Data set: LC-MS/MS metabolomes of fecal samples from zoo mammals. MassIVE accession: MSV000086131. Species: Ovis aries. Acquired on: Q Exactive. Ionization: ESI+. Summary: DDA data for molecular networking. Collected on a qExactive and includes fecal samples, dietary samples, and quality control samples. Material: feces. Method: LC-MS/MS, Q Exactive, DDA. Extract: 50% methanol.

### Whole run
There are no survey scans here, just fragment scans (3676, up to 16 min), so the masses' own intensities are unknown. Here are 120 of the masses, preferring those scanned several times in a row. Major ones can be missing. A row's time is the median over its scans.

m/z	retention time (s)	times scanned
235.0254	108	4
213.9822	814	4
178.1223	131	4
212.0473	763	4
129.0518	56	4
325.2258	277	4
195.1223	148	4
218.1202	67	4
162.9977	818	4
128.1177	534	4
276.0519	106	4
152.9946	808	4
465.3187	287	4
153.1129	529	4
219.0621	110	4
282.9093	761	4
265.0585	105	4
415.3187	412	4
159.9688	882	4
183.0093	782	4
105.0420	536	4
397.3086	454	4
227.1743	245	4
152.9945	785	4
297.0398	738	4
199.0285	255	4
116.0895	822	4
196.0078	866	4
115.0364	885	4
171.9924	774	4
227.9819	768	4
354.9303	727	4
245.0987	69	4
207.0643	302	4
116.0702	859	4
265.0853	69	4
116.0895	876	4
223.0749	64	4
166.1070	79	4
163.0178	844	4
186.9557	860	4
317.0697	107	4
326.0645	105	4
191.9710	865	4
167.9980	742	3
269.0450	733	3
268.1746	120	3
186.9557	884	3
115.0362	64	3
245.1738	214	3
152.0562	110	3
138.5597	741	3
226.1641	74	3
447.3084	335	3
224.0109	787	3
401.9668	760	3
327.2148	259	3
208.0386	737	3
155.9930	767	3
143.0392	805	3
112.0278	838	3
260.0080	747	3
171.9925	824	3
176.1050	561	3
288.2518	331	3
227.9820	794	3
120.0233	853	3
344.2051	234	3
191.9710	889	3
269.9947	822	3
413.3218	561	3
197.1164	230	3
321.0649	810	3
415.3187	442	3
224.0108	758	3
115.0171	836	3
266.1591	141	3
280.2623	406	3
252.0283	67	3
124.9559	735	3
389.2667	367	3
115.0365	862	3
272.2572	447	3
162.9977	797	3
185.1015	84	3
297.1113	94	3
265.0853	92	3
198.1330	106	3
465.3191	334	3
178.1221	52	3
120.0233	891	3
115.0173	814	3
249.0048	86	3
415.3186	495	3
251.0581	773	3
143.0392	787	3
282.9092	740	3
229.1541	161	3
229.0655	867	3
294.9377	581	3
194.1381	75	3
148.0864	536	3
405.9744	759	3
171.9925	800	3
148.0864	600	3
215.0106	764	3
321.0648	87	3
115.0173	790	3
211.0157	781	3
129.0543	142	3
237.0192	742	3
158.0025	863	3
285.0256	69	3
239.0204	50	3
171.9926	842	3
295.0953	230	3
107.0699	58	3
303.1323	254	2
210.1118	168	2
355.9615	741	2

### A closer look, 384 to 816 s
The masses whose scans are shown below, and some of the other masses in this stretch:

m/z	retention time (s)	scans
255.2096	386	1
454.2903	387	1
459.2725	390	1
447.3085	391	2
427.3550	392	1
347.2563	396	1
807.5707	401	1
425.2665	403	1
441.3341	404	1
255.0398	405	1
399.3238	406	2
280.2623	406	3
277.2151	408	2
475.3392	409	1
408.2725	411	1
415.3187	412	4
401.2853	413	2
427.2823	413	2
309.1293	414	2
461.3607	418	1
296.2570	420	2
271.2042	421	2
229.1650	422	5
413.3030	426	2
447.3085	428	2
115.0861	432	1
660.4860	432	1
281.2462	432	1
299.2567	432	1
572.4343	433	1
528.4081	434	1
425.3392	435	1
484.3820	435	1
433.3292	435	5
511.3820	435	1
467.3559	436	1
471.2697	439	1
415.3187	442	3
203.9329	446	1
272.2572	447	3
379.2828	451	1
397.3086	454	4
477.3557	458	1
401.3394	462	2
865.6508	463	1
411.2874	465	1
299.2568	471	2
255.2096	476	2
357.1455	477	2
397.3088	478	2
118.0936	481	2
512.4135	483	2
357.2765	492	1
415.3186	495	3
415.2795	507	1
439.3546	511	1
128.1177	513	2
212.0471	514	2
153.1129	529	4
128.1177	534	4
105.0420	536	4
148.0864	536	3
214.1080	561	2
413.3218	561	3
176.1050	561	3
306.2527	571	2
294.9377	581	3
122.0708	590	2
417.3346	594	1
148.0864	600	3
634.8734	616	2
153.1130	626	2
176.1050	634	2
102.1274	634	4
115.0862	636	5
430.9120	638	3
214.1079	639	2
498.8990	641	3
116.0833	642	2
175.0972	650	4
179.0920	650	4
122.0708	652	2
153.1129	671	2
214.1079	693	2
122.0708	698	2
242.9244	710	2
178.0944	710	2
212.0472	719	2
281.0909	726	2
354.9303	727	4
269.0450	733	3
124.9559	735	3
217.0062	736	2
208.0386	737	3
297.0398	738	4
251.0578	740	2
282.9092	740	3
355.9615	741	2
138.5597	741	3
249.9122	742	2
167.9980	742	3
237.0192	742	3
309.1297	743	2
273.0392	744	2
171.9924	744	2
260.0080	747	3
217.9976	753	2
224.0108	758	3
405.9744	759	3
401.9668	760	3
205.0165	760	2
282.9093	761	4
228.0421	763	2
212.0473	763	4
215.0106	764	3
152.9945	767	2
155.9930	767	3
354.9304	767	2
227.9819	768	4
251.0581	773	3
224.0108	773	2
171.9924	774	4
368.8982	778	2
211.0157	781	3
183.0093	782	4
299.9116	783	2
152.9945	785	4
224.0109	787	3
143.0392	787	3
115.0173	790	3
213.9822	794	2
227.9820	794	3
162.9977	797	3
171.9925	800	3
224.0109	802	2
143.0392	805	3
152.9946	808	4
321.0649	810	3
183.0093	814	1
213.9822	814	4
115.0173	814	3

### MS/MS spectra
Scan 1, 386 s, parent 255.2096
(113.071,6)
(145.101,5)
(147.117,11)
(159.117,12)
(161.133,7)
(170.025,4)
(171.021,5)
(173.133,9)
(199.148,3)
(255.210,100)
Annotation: The ion is C19H27+. Likely class: Steroids and steroid derivatives.
Annotated peaks: 145.101 C11H13+ loss of C8H14; 147.117 C11H15+ loss of C8H12; 159.117 C12H15+ loss of C7H12; 161.133 C12H17+ loss of C7H10; 173.133 C13H17+ loss of C6H10; 199.148 C15H19+ loss of C4H8; 255.210 C19H27+ precursor

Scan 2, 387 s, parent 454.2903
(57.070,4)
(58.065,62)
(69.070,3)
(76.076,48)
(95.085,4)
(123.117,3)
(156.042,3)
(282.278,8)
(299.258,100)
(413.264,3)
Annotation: Likely formula C21H44NO7P ([M+H]+, ion C21H45NO7P+). Likely class: Glycerophospholipids.
Annotated peaks: 58.065 C3H8N+; 76.076 C3H10NO+; 95.085 C7H11+; 282.278 C18H36NO+ loss of C3H9O6P; 299.258 C18H35O3+ loss of C3H10NO4P
Chance of each structure for C21H44NO7P [M+H]+: CCC(C)CCCCCCCCCCC(=O)OCC(O)COP(=O)(O)OCCNC (0.14); CCCCCCCCCCCCCCC(=O)OCC(O)COP(=O)(O)OCCNC (in silico) (0.12); something else (0.74)

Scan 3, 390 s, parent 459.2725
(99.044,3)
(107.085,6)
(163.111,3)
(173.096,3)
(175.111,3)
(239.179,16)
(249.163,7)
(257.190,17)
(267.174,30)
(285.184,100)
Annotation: The ion is C27H39O6+.
Annotated peaks: 107.085 C8H11+; 239.179 C18H23+; 249.163 C19H21+; 257.190 C18H25O+; 267.174 C19H23O+ loss of C8H16O5; 285.184 C19H25O2+ loss of C8H14O4

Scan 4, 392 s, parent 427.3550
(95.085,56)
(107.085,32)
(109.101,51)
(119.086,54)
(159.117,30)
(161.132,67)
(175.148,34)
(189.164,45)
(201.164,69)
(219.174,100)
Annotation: The ion is C29H47O2+. Likely class: Prenol lipids.
Annotated peaks: 95.085 C7H11+; 107.085 C8H11+; 109.101 C8H13+; 119.086 C9H11+; 159.117 C12H15+; 161.132 C12H17+; 175.148 C13H19+; 189.164 C14H21+; 201.164 C15H21+; 219.174 C15H23O+

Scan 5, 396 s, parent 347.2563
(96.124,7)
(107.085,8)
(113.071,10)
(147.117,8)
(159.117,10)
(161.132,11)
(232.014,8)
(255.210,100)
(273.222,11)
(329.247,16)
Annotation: The ion is C22H35O3+.
Annotated peaks: 107.085 C8H11+; 147.117 C11H15+; 159.117 C12H15+ loss of C10H20O3; 161.132 C12H17+ loss of C10H18O3; 255.210 C19H27+ loss of C3H8O3; 273.222 C19H29O+ loss of C3H6O2; 329.247 C22H33O2+ loss of H2O

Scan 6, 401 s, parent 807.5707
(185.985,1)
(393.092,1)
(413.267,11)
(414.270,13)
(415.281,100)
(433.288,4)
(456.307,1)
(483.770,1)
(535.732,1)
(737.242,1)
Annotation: The ion is C48H80NaO8+. Likely class: Steroids and steroid derivatives.
Annotated peaks: 415.281 C24H40NaO4+

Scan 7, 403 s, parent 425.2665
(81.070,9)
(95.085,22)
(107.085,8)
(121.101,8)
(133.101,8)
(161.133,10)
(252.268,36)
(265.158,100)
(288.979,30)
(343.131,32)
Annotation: The ion is C27H37O4+.
Annotated peaks: 81.070 C6H9+; 95.085 C7H11+; 107.085 C8H11+; 121.101 C9H13+; 133.101 C10H13+; 161.133 C12H17+; 265.158 C19H21O+ loss of C8H16O3

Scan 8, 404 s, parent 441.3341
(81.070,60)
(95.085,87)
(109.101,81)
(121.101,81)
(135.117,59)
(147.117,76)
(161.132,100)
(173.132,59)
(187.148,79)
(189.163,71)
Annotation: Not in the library, but it fragments like a known compound (CC(=CCCC(C)C1CCC2(C)C3=CCC4C(C)(C)C(=O)CCC4(C)C3CCC12C)C(=O)O) offset by -14.0157 = -CH2. Formula C29H44O3, [M+H]+. Reads as one CH2 fewer (demethylated form or lower homolog). The scaffold is a hypothesis.
Annotated peaks: 81.070 C6H9+; 95.085 C7H11+; 109.101 C8H13+; 121.101 C9H13+; 135.117 C10H15+; 147.117 C11H15+; 161.132 C12H17+; 173.132 C13H17+; 187.148 C14H19+; 189.163 C14H21+

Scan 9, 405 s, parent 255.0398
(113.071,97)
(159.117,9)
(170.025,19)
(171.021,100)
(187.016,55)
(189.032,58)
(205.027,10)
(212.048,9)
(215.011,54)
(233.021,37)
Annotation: No annotation.

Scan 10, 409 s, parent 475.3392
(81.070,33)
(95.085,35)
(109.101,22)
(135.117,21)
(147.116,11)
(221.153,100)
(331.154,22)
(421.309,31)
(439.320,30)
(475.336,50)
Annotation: The ion is C29H47O5+.
Annotated peaks: 81.070 C6H9+; 95.085 C7H11+; 109.101 C8H13+; 135.117 C10H15+; 147.116 C11H15+; 221.153 C14H21O2+; 421.309 C29H41O2+ loss of 3 H2O; 439.320 C29H43O3+ loss of 2 H2O; 475.336 C29H47O5+ precursor

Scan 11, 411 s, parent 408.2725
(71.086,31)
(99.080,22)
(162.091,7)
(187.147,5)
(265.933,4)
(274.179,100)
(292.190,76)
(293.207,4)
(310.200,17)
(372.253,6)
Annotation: Likely formula C23H37NO5 ([M+H]+, ion C23H38NO5+).
Annotated peaks: 71.086 C5H11+; 99.080 C6H11O+; 162.091 C10H12NO+; 187.147 C14H19+; 274.179 C17H24NO2+ loss of C6H14O3; 292.190 C17H26NO3+ loss of C6H12O2; 310.200 C17H28NO4+ loss of C6H10O; 372.253 C23H34NO3+ loss of 2 H2O

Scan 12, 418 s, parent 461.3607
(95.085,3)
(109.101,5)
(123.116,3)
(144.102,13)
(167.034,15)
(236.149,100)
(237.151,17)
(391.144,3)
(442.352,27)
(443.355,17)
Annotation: The ion is C29H49O4+. A better scan would help confirm this. Some main peaks are unassigned, so the spectrum may be mixed.

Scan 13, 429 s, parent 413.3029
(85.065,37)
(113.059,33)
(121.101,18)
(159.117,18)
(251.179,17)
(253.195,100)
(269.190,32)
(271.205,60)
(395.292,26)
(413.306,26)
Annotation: The ion is C27H41O3+. Likely class: Steroids and steroid derivatives.
Annotated peaks: 85.065 C5H9O+; 113.059 C6H9O2+; 121.101 C9H13+; 159.117 C12H15+; 251.179 C19H23+ loss of C8H18O3; 253.195 C19H25+ loss of C8H16O3; 269.190 C19H25O+ loss of C8H16O2; 271.205 C19H27O+ loss of C8H14O2; 413.306 C27H41O3+ precursor

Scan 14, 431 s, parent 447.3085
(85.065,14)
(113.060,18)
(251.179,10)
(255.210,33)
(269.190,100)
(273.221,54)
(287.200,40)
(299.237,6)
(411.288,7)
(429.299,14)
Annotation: The ion is C27H43O5+.
Annotated peaks: 85.065 C5H9O+; 113.060 C6H9O2+; 255.210 C19H27+ loss of C8H16O5; 269.190 C19H25O+ loss of C8H18O4; 273.221 C19H29O+ loss of C8H14O4; 287.200 C19H27O2+ loss of C8H16O3; 299.237 C21H31O+ loss of C6H12O4; 411.288 C27H39O3+ loss of 2 H2O; 429.299 C27H41O4+ loss of H2O

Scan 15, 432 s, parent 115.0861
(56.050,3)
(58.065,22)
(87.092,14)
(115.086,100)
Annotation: Likely formula C5H10N2O ([M+H]+, ion C5H11N2O+).
Annotated peaks: 56.050 C3H6N+ loss of C2H5NO; 58.065 C3H8N+ loss of C2H3NO; 87.092 C4H11N2+ loss of CO; 115.086 C5H11N2O+ precursor
Chance of each structure for C5H10N2O [M+H]+: 1,3-Dimethyl-2-imidazolidinone, CN1CCN(C)C1=O (0.34); 1-methylpiperazin-2-one, CN1CCNCC1=O (0.07); something else (0.59)

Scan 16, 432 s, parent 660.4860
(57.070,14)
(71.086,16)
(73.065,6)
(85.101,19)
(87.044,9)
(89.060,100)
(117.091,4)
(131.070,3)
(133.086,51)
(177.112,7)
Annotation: Tentatively CCCCCCCCCCOCCOCCOCCOCCOCCOCCOCCOCCOCCOCCOCCO or a related isomer (C32H66O12, [M+NH4]+). Likely class: Organooxygen compounds.
Annotated peaks: 57.070 C4H9+; 71.086 C5H11+; 73.065 C4H9O+; 85.101 C6H13+; 87.044 C4H7O2+; 89.060 C4H9O2+; 133.086 C6H13O3+; 177.112 C8H17O4+

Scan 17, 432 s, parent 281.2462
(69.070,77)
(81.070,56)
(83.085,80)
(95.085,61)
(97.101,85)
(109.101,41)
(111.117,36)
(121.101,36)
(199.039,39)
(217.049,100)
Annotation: The ion is C18H33O2+.
Annotated peaks: 69.070 C5H9+; 81.070 C6H9+; 83.085 C6H11+ loss of C12H22O2; 95.085 C7H11+ loss of C11H22O2; 97.101 C7H13+ loss of C11H20O2; 109.101 C8H13+ loss of C10H20O2; 111.117 C8H15+ loss of C10H18O2; 121.101 C9H13+ loss of C9H20O2

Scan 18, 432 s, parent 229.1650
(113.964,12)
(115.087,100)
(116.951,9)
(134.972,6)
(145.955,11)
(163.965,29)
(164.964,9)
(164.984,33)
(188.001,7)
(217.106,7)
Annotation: The ion is C10H21N4O2+.
Annotated peaks: 115.087 C5H11N2O+ loss of C5H10N2O

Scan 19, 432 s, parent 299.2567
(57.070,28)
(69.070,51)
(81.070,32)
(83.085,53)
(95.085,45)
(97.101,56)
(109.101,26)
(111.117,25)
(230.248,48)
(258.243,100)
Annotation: The ion is C18H35O3+.
Annotated peaks: 57.070 C4H9+; 69.070 C5H9+; 81.070 C6H9+; 83.085 C6H11+; 95.085 C7H11+; 97.101 C7H13+; 109.101 C8H13+ loss of C10H22O3; 111.117 C8H15+ loss of C10H20O3

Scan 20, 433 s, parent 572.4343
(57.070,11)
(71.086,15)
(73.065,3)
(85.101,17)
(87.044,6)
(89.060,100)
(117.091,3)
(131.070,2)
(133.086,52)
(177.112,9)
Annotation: Tentatively CCCCCCCCCCOCCOCCOCCOCCOCCOCCOCCOCCOCCO or a related isomer (C28H58O10, [M+NH4]+). Likely class: Organooxygen compounds.
Annotated peaks: 57.070 C4H9+; 71.086 C5H11+; 85.101 C6H13+; 87.044 C4H7O2+; 89.060 C4H9O2+; 133.086 C6H13O3+; 177.112 C8H17O4+

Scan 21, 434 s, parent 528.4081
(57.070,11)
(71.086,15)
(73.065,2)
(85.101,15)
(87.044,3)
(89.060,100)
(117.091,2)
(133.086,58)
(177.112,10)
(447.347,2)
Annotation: Likely CCCCCCCCCCOCCOCCOCCOCCOCCOCCOCCOCCO or a close isomer (C26H54O9, [M+NH4]+). Likely class: Organooxygen compounds.
Annotated peaks: 57.070 C4H9+; 71.086 C5H11+; 85.101 C6H13+; 89.060 C4H9O2+; 133.086 C6H13O3+; 177.112 C8H17O4+

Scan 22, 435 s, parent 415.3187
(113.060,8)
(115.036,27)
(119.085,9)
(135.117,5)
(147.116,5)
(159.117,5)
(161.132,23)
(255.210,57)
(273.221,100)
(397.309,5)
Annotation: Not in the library, but it fragments like Tigogenin (CC1CCC2(OC1)OC1CC3C4CCC5CC(O)CCC5(C)C4CCC3(C)C1C2C) offset by -2.0157 = -H2. So [M+H]+ of C27H42O3. Treat the relationship as a lead only.
Annotated peaks: 119.085 C9H11+; 135.117 C10H15+; 147.116 C11H15+; 159.117 C12H15+; 161.132 C12H17+; 255.210 C19H27+ loss of C8H16O3; 273.221 C19H29O+ loss of C8H14O2

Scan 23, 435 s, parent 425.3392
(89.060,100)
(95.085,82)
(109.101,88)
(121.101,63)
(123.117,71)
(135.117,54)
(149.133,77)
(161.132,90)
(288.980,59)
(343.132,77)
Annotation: The ion is C29H45O2+.
Annotated peaks: 95.085 C7H11+; 109.101 C8H13+; 121.101 C9H13+; 123.117 C9H15+; 135.117 C10H15+; 149.133 C11H17+; 161.132 C12H17+

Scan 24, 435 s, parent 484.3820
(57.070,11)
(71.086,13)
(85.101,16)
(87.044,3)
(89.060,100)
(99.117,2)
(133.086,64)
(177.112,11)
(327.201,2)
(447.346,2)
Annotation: Tentatively CCCCCCCCCCOCCOCCOCCOCCOCCOCCOCCO or a related isomer (C24H50O8, [M+NH4]+). Likely class: Organooxygen compounds.
Annotated peaks: 57.070 C4H9+; 71.086 C5H11+; 85.101 C6H13+; 89.060 C4H9O2+; 133.086 C6H13O3+; 177.112 C8H17O4+

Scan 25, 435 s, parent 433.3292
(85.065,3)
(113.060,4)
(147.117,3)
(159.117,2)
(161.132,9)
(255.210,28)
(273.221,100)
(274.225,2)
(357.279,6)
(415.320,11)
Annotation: The ion is C27H45O4+.
Annotated peaks: 113.060 C6H9O2+; 161.132 C12H17+; 255.210 C19H27+ loss of C8H18O4; 273.221 C19H29O+ loss of C8H16O3; 357.279 C24H37O2+ loss of C3H8O2; 415.320 C27H43O3+ loss of H2O

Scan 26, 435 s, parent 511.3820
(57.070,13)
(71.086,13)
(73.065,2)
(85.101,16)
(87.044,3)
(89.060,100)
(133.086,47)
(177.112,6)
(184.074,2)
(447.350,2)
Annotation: Comes out with scan 21, and the two masses fit one molecule, C26H54O9, as [M+NH4]+ there and [M+H]+ here. Tentatively CCCCCCCCCCOCCOCCOCCOCCOCCOCCOCCOCCO or a related isomer (C26H54O9, [M+H]+). Likely class: Organooxygen compounds.
Annotated peaks: 57.070 C4H9+; 71.086 C5H11+; 85.101 C6H13+; 89.060 C4H9O2+; 133.086 C6H13O3+; 177.112 C8H17O4+

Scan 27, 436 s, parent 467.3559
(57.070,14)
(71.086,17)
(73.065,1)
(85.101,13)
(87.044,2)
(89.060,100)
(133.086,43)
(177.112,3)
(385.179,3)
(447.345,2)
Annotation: Comes out with scan 24, and together they fit one molecule, C24H50O8, as [M+NH4]+ there and [M+H]+ here. Tentatively CCCCCCCCCCOCCOCCOCCOCCOCCOCCOCCO or a related isomer (C24H50O8, [M+H]+). Likely class: Organooxygen compounds.
Annotated peaks: 57.070 C4H9+; 71.086 C5H11+; 85.101 C6H13+; 89.060 C4H9O2+; 133.086 C6H13O3+

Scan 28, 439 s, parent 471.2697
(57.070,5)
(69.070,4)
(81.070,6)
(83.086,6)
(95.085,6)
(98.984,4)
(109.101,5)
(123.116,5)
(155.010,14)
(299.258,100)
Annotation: [M+H]+ of LPG 15:0, C21H43O9P.
Annotated peaks: 57.070 C4H9+; 69.070 C5H9+; 81.070 C6H9+; 83.086 C6H11+; 95.085 C7H11+; 98.984 H4O4P+; 109.101 C8H13+; 123.116 C9H15+; 155.010 C3H8O5P+; 299.258 C18H35O3+ loss of C3H9O6P

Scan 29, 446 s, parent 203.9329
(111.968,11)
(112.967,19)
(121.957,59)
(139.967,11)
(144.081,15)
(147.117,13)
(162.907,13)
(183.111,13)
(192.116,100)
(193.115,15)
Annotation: No annotation.

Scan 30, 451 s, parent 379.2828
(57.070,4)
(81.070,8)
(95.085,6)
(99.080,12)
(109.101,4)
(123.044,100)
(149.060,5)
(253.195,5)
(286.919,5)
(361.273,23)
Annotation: The ion is C23H39O4+.
Annotated peaks: 81.070 C6H9+; 95.085 C7H11+; 99.080 C6H11O+; 109.101 C8H13+; 123.044 C7H7O2+; 149.060 C9H9O2+; 361.273 C23H37O3+ loss of H2O

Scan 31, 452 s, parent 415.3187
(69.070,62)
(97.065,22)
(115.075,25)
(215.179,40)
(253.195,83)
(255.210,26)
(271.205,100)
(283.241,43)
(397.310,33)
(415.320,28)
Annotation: Level 3: related to the [M+H]+ ion of 24-oxocholesterol (LMST01010133), CC(C)C(=O)CCC(C)C1CCC2C3CC=C4CC(O)CCC4(C)C3CCC12C, with +O -H2 (+13.9793 Da). Formula C27H42O3, [M+H]+. The link is tentative.
Annotated peaks: 69.070 C5H9+; 215.179 C16H23+; 253.195 C19H25+ loss of C8H18O3; 255.210 C19H27+ loss of C8H16O3; 271.205 C19H27O+ loss of C8H16O2; 283.241 C21H31+ loss of C6H12O3; 397.310 C27H41O2+ loss of H2O; 415.320 C27H43O3+ precursor

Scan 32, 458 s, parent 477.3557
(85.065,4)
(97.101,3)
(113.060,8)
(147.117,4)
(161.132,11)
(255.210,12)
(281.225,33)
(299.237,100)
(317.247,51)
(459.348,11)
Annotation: The ion is C29H49O5+.
Annotated peaks: 113.060 C6H9O2+; 147.117 C11H15+; 161.132 C12H17+; 255.210 C19H27+; 299.237 C21H31O+ loss of C8H18O4; 317.247 C21H33O2+ loss of C8H16O3; 459.348 C29H47O4+ loss of H2O

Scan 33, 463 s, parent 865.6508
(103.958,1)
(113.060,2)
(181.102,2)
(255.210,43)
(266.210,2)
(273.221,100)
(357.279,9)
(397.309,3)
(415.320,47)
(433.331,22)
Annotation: The ion is C54H89O8+.
Annotated peaks: 255.210 C19H27+; 273.221 C19H29O+; 357.279 C24H37O2+; 415.320 C27H43O3+; 433.331 C27H45O4+

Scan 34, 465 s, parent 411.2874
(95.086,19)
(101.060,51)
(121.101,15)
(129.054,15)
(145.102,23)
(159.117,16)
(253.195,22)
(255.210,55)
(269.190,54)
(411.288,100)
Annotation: The ion is C27H39O3+.
Annotated peaks: 95.086 C7H11+; 101.060 C5H9O2+; 121.101 C9H13+; 129.054 C6H9O3+; 145.102 C11H13+; 159.117 C12H15+; 253.195 C19H25+ loss of C8H14O3; 255.210 C19H27+ loss of C8H12O3; 269.190 C19H25O+ loss of C8H14O2; 411.288 C27H39O3+ precursor

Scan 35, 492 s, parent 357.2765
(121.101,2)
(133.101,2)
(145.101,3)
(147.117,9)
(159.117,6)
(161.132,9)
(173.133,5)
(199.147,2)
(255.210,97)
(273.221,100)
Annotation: The ion is C24H37O2+. Likely class: Steroids and steroid derivatives.
Annotated peaks: 147.117 C11H15+; 159.117 C12H15+ loss of C12H22O2; 161.132 C12H17+ loss of C12H20O2; 173.133 C13H17+ loss of C11H20O2; 255.210 C19H27+ loss of C5H10O2; 273.221 C19H29O+ loss of C5H8O
Chance of each structure: 3-(Tetrahydro-2H-pyran-2-yloxy)androst-5-en-17-ol, CC12CCC(OC3CCCCO3)CC1=CCC1C2CCC2(C)C(O)CCC12 as [M+H-H2O]+ (0.04); CC12CCC(OC3=CCCC3)CC1=CCC1C2CCC2(C)C(O)CCC12 as [M+H]+ (in silico) (0.04); CC12CCC3C(CCC4=CCCCC43CO)C1CCC2OC1=CCCC1 as [M+H]+ (0.03); something else (0.89)

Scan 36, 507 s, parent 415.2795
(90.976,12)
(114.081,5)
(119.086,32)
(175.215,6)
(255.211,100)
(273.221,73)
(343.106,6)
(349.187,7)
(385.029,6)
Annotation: The ion is C21H44KO5+. This ion alone may not settle the call.

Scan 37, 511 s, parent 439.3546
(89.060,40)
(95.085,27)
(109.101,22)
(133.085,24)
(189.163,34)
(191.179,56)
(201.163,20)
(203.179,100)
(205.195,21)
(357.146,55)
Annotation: The ion is C30H47O2+.
Annotated peaks: 95.085 C7H11+; 109.101 C8H13+; 189.163 C14H21+; 191.179 C14H23+; 201.163 C15H21+; 203.179 C15H23+; 205.195 C15H25+
Chance of each structure: Oleanolic acid, CC1(C)CCC2(C(=O)O)CCC3(C)C(=CCC4C5(C)CCC(O)C(C)(C)C5CCC43C)C2C1 as [M+H-H2O]+ (0.17); CC(C)C1=C2CCC3(C)C(CCC4C5C6OC(=O)C5(CCC6(C)C)CCC43C)C2(C)CC1 as [M+H]+ (0.06); Ursolic acid (Malol), CC1CC(C(=O)O)C2CCC3(C)C(=CCC4C5(C)CCC(O)C(C)(C)C5CCC43C)C2C1C as [M+H-H2O]+ (0.05); CC1(C)CCC2(C(=O)O)CCC3(C)C(=CCC4C5(C)CC=CC(C)(C)C5CCC43C)C2C1 as [M+H]+ (0.04); Dulcioic acid, CC1C(C(=O)O)CCC2(C)CCC3(C)C(=CCC4C5(C)CCC(O)C(C)(C)C5CCC43C)C12 as [M+H-H2O]+ (0.04); something else (0.64)

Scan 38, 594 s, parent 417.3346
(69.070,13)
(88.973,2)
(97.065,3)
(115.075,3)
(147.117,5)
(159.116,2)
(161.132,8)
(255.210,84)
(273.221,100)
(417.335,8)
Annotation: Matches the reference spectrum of Tigogenin. Formula C27H44O3, ion [M+H]+, structure CC1CCC2(OC1)OC1CC3C4CCC5CC(O)CCC5(C)C4CCC3(C)C1C2C. Regioisomers cannot be ruled out by MS2. Compound class: Prenol lipids.
Annotated peaks: 69.070 C5H9+; 97.065 C6H9O+; 115.075 C6H11O2+; 147.117 C11H15+; 159.116 C12H15+; 161.132 C12H17+; 255.210 C19H27+ loss of C8H18O3; 273.221 C19H29O+ loss of C8H16O2; 417.335 C27H45O3+ precursor

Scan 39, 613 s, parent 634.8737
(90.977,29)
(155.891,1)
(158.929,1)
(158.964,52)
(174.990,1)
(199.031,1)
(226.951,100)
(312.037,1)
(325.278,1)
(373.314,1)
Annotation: Reads as salt cluster ion.

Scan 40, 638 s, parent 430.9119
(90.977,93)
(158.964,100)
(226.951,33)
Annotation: Reads as salt cluster ion.

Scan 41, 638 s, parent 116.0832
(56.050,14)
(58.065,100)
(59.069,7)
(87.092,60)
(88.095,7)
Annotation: Small ions: 58.065 C3H8N+, 56.050 C3H6N+.

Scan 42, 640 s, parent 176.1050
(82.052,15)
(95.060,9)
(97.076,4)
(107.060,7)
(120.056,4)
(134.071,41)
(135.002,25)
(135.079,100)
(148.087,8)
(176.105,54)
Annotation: Small ions: 148.087 C8H10N3+, 134.071 C7H8N3+, 107.060 C6H7N2+.

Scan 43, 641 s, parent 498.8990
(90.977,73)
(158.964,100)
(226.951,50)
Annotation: Reads as salt cluster ion.

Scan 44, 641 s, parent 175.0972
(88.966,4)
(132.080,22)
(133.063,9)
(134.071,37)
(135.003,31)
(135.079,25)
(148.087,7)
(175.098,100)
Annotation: The ion is C9H11N4+. A better scan would help confirm this.
Annotated peaks: 133.063 C7H7N3+•; 134.071 C7H8N3+ loss of C2H3N; 135.079 C7H9N3+•; 148.087 C8H10N3+ loss of HCN; 175.098 C9H11N4+ precursor

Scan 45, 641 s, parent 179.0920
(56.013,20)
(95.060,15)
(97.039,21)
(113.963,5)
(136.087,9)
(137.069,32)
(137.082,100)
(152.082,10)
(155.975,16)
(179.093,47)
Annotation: Best ion formula, uncertain: C8H11N4O+.
Annotated peaks: 56.013 C2H2NO+ loss of C6H9N3; 95.060 C5H7N2+ loss of C3H4N2O; 97.039 C4H5N2O+ loss of C4H6N2; 136.087 C7H10N3+ loss of HNCO; 137.082 C6H9N4+ loss of C2H2O; 152.082 C7H10N3O+ loss of HCN; 179.093 C8H11N4O+ precursor

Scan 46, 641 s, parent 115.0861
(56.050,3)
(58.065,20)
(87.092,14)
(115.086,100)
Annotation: [M+H]+ of C5H10N2O; best candidate, uncertain: 1,3-Dimethyl-2-imidazolidinone, CN1CCN(C)C1=O.
Annotated peaks: 56.050 C3H6N+ loss of C2H5NO; 58.065 C3H8N+ loss of C2H3NO; 87.092 C4H11N2+ loss of CO; 115.086 C5H11N2O+ precursor
Chance of each structure for C5H10N2O [M+H]+: 1,3-Dimethyl-2-imidazolidinone, CN1CCN(C)C1=O (0.68); 1-methylpiperazin-2-one, CN1CCNCC1=O (0.07); something else (0.25)

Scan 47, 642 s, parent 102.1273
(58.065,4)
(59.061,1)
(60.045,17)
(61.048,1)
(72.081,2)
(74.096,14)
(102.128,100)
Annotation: The ion is C6H16N+. Likely class: Organonitrogen compounds.
Annotated peaks: 58.065 C3H8N+ loss of C3H8; 72.081 C4H10N+ loss of C2H6; 74.096 C4H12N+ loss of C2H4; 102.128 C6H16N+ precursor

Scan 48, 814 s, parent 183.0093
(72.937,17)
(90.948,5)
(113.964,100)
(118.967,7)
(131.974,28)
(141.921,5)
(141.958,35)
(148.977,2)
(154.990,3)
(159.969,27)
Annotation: Reads as inorganic or metal-containing ion.

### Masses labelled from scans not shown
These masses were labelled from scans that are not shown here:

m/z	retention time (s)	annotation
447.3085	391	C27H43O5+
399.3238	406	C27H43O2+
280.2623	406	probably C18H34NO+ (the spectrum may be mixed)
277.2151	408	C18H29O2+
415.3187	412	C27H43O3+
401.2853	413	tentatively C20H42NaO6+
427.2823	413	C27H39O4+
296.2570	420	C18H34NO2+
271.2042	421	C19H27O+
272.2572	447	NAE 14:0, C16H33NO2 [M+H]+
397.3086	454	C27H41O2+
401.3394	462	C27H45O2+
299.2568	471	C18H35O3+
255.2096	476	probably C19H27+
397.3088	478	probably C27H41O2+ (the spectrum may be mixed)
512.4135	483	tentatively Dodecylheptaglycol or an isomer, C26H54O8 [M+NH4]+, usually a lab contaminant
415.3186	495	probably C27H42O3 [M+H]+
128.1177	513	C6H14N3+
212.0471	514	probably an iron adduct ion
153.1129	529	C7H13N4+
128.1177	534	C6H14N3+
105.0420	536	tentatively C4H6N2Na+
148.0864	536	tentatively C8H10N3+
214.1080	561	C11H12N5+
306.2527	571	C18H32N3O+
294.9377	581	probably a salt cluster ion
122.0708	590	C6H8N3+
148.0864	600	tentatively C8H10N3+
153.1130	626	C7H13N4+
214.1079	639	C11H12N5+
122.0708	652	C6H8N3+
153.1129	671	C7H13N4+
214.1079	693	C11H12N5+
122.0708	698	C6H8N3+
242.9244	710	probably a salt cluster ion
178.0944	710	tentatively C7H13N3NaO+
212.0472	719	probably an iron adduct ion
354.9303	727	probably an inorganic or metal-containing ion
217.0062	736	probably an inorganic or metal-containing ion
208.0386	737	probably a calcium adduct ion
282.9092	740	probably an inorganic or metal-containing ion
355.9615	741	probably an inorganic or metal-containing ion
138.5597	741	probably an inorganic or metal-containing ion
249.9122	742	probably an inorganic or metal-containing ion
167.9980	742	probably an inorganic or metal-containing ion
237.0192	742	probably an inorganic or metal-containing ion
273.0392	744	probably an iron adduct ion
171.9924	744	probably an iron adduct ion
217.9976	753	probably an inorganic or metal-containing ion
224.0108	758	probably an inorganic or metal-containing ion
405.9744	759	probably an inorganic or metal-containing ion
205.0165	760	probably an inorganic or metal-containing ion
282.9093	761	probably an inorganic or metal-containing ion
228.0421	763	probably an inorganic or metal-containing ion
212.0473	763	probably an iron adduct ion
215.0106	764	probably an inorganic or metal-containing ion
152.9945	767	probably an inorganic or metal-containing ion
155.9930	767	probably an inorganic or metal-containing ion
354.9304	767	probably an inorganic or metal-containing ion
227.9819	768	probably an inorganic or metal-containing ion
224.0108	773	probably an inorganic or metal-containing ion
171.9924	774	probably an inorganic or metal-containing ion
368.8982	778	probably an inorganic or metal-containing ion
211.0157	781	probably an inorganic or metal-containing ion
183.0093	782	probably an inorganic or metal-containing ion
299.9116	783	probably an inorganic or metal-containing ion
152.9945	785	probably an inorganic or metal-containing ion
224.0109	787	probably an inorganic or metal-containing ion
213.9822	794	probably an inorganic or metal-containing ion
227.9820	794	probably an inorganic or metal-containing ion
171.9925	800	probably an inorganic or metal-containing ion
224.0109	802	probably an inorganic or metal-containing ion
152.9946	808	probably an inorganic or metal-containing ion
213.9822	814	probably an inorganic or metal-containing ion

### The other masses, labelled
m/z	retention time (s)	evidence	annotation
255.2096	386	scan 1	C19H27+
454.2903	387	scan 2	probably C21H44NO7P [M+H]+
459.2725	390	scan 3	C27H39O6+
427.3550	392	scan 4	C29H47O2+
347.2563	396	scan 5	C22H35O3+
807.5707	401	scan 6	C48H80NaO8+
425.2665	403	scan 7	C27H37O4+
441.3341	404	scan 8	probably C29H44O3 [M+H]+
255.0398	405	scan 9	unlabelled
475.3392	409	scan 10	C29H47O5+
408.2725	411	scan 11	probably C23H37NO5 [M+H]+
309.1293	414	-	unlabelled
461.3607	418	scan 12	probably C29H49O4+ (the spectrum may be mixed)
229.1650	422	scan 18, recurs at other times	C10H21N4O2+ (perhaps background, or a peak's tail)
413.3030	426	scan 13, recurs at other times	C27H41O3+ (perhaps background, or a peak's tail)
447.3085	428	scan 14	C27H43O5+
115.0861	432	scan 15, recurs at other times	probably C5H10N2O [M+H]+ (perhaps background, or a peak's tail)
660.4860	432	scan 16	tentatively CCCCCCCCCCOCCOCCOCCOCCOCCOCCOCCOCCOCCOCCOCCO or an isomer, C32H66O12 [M+NH4]+, usually a lab contaminant
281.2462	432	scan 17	C18H33O2+
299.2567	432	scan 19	C18H35O3+
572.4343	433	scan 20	tentatively CCCCCCCCCCOCCOCCOCCOCCOCCOCCOCCOCCOCCO or an isomer, C28H58O10 [M+NH4]+, usually a lab contaminant
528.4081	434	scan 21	likely CCCCCCCCCCOCCOCCOCCOCCOCCOCCOCCOCCO or an isomer, C26H54O9 [M+NH4]+, usually a lab contaminant
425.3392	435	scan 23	C29H45O2+
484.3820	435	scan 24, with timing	probably [M+NH4]+ of the molecule that gives 467.3559 (tentatively CCCCCCCCCCOCCOCCOCCOCCOCCOCCOCCO or an isomer), usually a lab contaminant
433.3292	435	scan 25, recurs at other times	C27H45O4+ (perhaps background, or a peak's tail)
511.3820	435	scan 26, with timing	probably [M+H]+ of the molecule that gives 528.4081 (likely CCCCCCCCCCOCCOCCOCCOCCOCCOCCOCCOCCO or an isomer), usually a lab contaminant
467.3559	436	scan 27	tentatively CCCCCCCCCCOCCOCCOCCOCCOCCOCCOCCO or an isomer, C24H50O8 [M+H]+, usually a lab contaminant
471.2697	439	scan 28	LPG 15:0, C21H43O9P [M+H]+
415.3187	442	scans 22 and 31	probably C27H42O3 [M+H]+
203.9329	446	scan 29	unlabelled
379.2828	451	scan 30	C23H39O4+
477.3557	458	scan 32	C29H49O5+
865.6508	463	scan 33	C54H89O8+
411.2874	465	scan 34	C27H39O3+
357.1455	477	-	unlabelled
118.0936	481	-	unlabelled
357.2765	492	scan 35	C24H37O2+
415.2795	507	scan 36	probably C21H44KO5+
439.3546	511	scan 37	C30H47O2+
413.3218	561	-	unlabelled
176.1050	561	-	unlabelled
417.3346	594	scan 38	putatively Tigogenin, C27H44O3 [M+H]+
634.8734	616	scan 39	probably a salt cluster ion
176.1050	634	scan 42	unlabelled
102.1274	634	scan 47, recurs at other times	C6H16N+ (perhaps background, or a peak's tail)
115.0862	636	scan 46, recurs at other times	tentatively 1,3-Dimethyl-2-imidazolidinone, C5H10N2O [M+H]+ (perhaps background, or a peak's tail)
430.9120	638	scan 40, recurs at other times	probably a salt cluster ion (perhaps background, or a peak's tail)
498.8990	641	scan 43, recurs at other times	probably a salt cluster ion (perhaps background, or a peak's tail)
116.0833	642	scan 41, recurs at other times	unlabelled (perhaps background, or a peak's tail)
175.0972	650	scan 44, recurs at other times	probably C9H11N4+ (perhaps background, or a peak's tail)
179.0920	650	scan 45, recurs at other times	tentatively C8H11N4O+ (perhaps background, or a peak's tail)
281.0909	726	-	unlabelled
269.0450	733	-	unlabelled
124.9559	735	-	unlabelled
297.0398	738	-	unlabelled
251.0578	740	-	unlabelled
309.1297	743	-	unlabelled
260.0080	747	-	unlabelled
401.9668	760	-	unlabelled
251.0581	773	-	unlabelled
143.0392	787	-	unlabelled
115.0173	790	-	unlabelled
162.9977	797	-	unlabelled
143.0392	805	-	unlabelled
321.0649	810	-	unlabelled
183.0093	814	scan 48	probably an inorganic or metal-containing ion
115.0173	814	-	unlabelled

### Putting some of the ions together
- At 434 s, 2 masses probably come from one molecule, likely CCCCCCCCCCOCCOCCOCCOCCOCCOCCOCCOCCO or an isomer (C26H54O9), usually a lab contaminant: 528.4081 [M+NH4]+ and 511.3820 [M+H]+.
- At 436 s, 2 masses probably come from one molecule, tentatively CCCCCCCCCCOCCOCCOCCOCCOCCOCCOCCO or an isomer (C24H50O8), usually a lab contaminant: 467.3559 [M+H]+ and 484.3820 [M+NH4]+.